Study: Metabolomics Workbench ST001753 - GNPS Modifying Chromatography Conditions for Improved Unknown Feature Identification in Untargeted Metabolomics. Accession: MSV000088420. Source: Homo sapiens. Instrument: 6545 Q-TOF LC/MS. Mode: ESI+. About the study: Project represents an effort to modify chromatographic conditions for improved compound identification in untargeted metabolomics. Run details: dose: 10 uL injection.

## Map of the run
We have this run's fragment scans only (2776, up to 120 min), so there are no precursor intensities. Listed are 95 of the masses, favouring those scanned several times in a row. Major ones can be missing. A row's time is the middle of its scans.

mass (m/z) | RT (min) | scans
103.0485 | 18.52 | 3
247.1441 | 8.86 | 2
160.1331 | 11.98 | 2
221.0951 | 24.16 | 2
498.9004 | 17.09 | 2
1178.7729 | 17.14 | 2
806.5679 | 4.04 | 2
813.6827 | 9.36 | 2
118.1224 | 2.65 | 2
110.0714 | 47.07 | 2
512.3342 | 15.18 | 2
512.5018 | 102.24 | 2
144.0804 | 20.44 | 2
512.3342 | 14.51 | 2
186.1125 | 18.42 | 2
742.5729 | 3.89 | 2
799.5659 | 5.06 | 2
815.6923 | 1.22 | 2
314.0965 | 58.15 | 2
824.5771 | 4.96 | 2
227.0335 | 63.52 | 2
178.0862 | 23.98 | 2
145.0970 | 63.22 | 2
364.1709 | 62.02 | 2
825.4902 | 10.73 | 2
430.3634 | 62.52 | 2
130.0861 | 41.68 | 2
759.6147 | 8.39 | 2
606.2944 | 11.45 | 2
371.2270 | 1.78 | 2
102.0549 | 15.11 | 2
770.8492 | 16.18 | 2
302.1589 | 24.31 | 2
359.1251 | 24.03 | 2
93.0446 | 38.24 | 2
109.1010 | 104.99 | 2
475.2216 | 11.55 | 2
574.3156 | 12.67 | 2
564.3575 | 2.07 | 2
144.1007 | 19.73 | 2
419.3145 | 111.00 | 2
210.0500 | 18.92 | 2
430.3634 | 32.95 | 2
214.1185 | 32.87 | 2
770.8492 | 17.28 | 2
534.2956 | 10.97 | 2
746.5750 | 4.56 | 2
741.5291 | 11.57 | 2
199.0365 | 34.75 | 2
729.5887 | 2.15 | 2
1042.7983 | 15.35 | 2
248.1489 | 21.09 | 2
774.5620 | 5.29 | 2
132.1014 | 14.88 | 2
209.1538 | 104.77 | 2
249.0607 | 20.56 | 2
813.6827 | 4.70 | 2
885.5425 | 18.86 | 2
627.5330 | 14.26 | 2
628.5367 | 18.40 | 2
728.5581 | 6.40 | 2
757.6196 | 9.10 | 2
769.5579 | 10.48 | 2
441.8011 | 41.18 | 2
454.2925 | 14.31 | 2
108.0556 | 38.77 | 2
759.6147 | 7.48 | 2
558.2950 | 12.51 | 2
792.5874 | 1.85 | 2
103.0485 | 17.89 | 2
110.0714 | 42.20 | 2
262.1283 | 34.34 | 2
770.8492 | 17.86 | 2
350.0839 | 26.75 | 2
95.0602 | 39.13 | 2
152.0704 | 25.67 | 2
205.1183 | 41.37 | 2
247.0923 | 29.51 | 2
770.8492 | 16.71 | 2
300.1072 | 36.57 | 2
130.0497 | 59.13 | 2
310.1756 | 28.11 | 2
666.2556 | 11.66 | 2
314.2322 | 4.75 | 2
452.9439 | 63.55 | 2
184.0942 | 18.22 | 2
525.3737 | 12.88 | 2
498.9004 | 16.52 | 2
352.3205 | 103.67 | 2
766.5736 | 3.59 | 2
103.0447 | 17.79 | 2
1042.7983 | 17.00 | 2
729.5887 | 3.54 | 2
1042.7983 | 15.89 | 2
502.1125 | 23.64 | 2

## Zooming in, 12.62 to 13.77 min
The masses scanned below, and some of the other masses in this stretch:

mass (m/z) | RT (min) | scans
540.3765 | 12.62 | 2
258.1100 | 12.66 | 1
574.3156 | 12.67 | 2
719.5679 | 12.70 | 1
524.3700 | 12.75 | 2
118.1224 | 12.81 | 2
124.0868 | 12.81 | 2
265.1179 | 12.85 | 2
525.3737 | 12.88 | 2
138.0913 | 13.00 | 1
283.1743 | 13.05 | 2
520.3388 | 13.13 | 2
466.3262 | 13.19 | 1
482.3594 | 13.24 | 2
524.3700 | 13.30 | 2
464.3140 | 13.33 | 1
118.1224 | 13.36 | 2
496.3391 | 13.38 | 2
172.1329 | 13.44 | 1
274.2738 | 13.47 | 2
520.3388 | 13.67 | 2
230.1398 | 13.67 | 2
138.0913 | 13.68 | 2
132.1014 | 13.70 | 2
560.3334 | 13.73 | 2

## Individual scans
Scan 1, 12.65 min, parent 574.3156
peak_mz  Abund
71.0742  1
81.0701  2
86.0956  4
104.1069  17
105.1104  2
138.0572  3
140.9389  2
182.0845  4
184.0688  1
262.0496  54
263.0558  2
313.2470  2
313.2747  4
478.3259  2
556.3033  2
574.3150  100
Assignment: Fragments with one fitting formula: 104.1069 C5H14NO+. Often a marker: 104.1069 (choline); isomers are possible. Ranked ion formulas (unconfirmed): C27H48N3O8S+ 0.22.

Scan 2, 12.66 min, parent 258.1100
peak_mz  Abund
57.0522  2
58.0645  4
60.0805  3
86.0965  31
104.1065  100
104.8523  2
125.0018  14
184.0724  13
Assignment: Glycero-3-phosphocholine, C8H21NO6P, [M]+, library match (level 2). SMILES C[N+](C)(C)CCOP(=O)(O)OCC(O)CO.
Peaks:
  60.0805 = C3H10N+
  86.0965 = C5H12N+
  104.1065 = C5H14NO+
  184.0724 = C5H15NO4P+ loss of C3H6O2

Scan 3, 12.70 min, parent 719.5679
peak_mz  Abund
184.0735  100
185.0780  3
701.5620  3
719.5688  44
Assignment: C39H80N2O7P+; most likely C39H79N2O7P as [M+H]+. No structure assigned. Estimated probability 0.91.
Peaks:
  184.0735 = C5H15NO4P+
  719.5688 = C39H80N2O7P+ (precursor)

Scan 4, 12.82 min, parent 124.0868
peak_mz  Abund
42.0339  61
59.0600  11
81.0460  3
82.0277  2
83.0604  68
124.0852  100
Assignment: Ranked ion formulas (unconfirmed): C6H10N3+ 0.82. If C6H10N3+: fragment formulas: 83.0604 C4H7N2+, 59.0600 C2H7N2+, 42.0339 C2H4N+.

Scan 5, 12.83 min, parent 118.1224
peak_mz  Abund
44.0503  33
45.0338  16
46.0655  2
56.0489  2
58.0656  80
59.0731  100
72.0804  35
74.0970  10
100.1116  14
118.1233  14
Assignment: Likely N,N-Diethylethanolamine, CCN(CC)CCO (C6H15NO, [M+H]+). Estimated probability 0.80.
Structure candidates for C6H15NO [M+H]+, most likely first:
  N,N-Diethylethanolamine, CCN(CC)CCO (80%)
  other (20%)
Peaks:
  44.0503 = C2H6N+ loss of C4H10O
  45.0338 = C2H5O+ loss of C4H11N
  58.0656 = C3H8N+ loss of C3H8O
  72.0804 = C4H10N+ loss of C2H6O
  74.0970 = C4H12N+ loss of C2H4O
  100.1116 = C6H14N+ loss of H2O
  118.1233 = C6H16NO+ (precursor)

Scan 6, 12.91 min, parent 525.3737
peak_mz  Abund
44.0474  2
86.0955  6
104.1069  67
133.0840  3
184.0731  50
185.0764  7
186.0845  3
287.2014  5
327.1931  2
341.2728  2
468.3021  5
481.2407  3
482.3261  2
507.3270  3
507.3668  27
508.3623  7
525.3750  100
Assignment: Composition C26H55NO7P+; not identified further. What was isolated is the M+1 isotope of that ion. Estimated probability 0.98.

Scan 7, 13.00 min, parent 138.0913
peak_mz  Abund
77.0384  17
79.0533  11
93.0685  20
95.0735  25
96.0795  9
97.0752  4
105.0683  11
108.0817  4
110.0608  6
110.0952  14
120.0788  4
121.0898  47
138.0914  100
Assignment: Composition C8H12NO+; not identified further. This scan alone may not settle the call.

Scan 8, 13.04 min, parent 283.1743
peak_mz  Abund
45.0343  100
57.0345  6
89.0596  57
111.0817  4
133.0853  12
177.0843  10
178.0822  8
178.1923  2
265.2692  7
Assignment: Ion formula probably C12H27O7+. Another ion of the same compound would help confirm this. Estimated probability 0.73.
Peaks:
  45.0343 = C2H5O+
  89.0596 = C4H9O2+
  133.0853 = C6H13O3+

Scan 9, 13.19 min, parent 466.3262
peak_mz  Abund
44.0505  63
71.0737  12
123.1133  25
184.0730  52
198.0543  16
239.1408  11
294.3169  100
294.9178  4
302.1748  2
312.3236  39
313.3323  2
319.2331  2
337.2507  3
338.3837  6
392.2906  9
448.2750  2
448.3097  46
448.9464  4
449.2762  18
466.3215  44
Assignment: Ion formula probably C23H49NO6P+. This scan alone may not settle the call.

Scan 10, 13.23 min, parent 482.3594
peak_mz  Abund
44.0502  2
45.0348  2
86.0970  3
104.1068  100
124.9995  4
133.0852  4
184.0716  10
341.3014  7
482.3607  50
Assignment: Likely the lipid LPC O-16:0 (C24H52NO6P, [M+H]+). Estimated probability 0.82.
Peaks:
  104.1068 = C5H14NO+
  482.3607 = C24H53NO6P+ (precursor)

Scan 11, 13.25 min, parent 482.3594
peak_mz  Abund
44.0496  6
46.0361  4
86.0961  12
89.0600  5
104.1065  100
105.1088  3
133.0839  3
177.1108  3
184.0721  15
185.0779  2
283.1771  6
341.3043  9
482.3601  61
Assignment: Likely the lipid LPC O-16:0 (C24H52NO6P, [M+H]+). Estimated probability 0.81.
Peaks:
  44.0496 = C2H6N+
  86.0961 = C5H12N+
  104.1065 = C5H14NO+
  184.0721 = C5H15NO4P+
  341.3043 = C21H41O3+
  482.3601 = C24H53NO6P+ (precursor)

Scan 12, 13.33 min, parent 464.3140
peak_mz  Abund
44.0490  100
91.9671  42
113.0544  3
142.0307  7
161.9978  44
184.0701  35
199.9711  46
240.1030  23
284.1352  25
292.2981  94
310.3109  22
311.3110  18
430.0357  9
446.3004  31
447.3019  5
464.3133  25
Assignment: Ion formula probably C23H47NO6P+. This scan alone may not settle the call.

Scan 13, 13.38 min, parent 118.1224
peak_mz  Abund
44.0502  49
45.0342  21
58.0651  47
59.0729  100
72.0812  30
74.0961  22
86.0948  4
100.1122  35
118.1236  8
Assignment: Likely N,N-Diethylethanolamine, CCN(CC)CCO (C6H15NO, [M+H]+). Estimated probability 0.80.
Structure candidates for C6H15NO [M+H]+, most likely first:
  N,N-Diethylethanolamine, CCN(CC)CCO (80%)
  other (20%)
Peaks:
  44.0502 = C2H6N+ loss of C4H10O
  45.0342 = C2H5O+ loss of C4H11N
  58.0651 = C3H8N+ loss of C3H8O
  72.0812 = C4H10N+ loss of C2H6O
  74.0961 = C4H12N+ loss of C2H4O
  100.1122 = C6H14N+ loss of H2O
  118.1236 = C6H16NO+ (precursor)

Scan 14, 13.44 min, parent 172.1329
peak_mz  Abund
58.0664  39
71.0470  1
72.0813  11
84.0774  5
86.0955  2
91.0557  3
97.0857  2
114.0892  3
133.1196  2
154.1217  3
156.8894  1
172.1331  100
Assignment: C9H18NO2+; most likely C9H17NO2 as [M+H]+. No structure assigned.

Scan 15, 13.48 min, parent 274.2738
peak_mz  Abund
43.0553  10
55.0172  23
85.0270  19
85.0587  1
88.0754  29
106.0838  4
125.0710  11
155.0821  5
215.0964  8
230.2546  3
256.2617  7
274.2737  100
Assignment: Composition C16H36NO2+; not identified further.

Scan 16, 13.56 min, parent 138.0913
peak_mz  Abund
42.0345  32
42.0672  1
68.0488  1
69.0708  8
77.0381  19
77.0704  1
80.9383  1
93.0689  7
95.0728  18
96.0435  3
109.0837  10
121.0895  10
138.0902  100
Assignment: C8H12NO+; most likely C8H11NO as [M+H]+. No structure assigned. Estimated probability 0.89.
Structure candidates for C8H11NO [M+H]+, most likely first:
  Tyramine, NCCc1ccc(O)cc1 (13%)
  m-Tyramine, NCCc1cccc(O)c1 (3%)
  2-(furan-2-yl)pyrrolidine, c1coc(C2CCCN2)c1 (3%)
  other (81%)
Peaks:
  42.0345 = C2H4N+ loss of C6H8O
  68.0488 = C4H6N+ loss of C4H6O
  69.0708 = C5H9+ loss of C3H3NO
  77.0381 = C6H5+ loss of C2H7NO
  93.0689 = C7H9+ loss of CH3NO
  96.0435 = C5H6NO+ loss of C3H6
  138.0902 = C8H12NO+ (precursor)

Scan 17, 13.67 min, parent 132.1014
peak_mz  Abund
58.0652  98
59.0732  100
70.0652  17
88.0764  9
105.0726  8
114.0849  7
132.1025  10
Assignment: Composition C6H14NO2+; not identified further. Estimated probability 1.00.
Structure candidates, most likely first:
  Alanine betaine, CC(C(=O)[O-])[N+](C)(C)C as [M+H]+ (11%)
  (2-methoxy-2-oxoethyl)-trimethylazanium, COC(=O)C[N+](C)(C)C as [M]+ (8%)
  other (81%)
Peaks:
  58.0652 = C3H8N+ loss of C3H6O2
  70.0652 = C4H8N+ loss of C2H6O2
  88.0764 = C4H10NO+ loss of C2H4O
  132.1025 = C6H14NO2+ (precursor)

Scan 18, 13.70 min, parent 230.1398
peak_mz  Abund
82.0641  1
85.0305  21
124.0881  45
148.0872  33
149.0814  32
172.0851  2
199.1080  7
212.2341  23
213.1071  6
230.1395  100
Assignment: Composition C12H16N5+; not identified further. This scan alone may not settle the call.

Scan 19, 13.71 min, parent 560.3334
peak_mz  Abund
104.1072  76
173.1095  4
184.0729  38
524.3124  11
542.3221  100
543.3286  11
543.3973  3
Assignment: Likely the lipid LPC 20:4;O (C28H50NO8P, [M+H]+). Estimated probability 0.79.
Peaks:
  104.1072 = C5H14NO+
  184.0729 = C5H15NO4P+
  524.3124 = C28H47NO6P+ loss of 2 H2O
  542.3221 = C28H49NO7P+ loss of H2O

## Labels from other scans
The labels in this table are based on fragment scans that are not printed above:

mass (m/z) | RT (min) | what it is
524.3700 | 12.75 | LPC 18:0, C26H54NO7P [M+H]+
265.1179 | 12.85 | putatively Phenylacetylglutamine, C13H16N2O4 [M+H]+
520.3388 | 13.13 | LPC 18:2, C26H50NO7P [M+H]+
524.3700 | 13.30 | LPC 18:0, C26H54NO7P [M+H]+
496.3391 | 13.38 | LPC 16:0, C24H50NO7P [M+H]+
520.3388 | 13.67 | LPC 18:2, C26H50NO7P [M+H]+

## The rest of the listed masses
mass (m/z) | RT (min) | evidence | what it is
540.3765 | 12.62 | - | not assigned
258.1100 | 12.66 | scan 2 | putatively Glycero-3-phosphocholine, C8H21NO6P [M]+
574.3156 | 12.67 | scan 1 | not assigned
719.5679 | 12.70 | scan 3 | probably C39H79N2O7P [M+H]+
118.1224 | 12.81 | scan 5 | likely N,N-Diethylethanolamine, C6H15NO [M+H]+, usually a lab contaminant
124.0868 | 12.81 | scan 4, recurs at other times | not assigned (perhaps background, or a peak's tail)
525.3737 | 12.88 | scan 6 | perhaps an isotope peak of C26H55NO7P+
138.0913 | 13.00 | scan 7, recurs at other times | probably C8H12NO+ (perhaps background, or a peak's tail)
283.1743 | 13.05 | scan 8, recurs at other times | tentatively C12H27O7+ (perhaps background, or a peak's tail)
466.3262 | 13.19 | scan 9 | tentatively C23H49NO6P+
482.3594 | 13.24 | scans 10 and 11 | likely LPC O-16:0, C24H52NO6P [M+H]+
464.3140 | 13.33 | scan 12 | tentatively C23H47NO6P+
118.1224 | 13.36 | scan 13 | likely N,N-Diethylethanolamine, C6H15NO [M+H]+, usually a lab contaminant
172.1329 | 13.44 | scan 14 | probably C9H17NO2 [M+H]+
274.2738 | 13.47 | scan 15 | probably C16H36NO2+
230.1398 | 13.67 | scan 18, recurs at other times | probably C12H16N5+ (perhaps background, or a peak's tail)
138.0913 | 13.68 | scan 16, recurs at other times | probably C8H11NO [M+H]+ (perhaps background, or a peak's tail)
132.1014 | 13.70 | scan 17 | C6H14NO2+
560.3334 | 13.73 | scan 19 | likely LPC 20:4;O, C28H50NO8P [M+H]+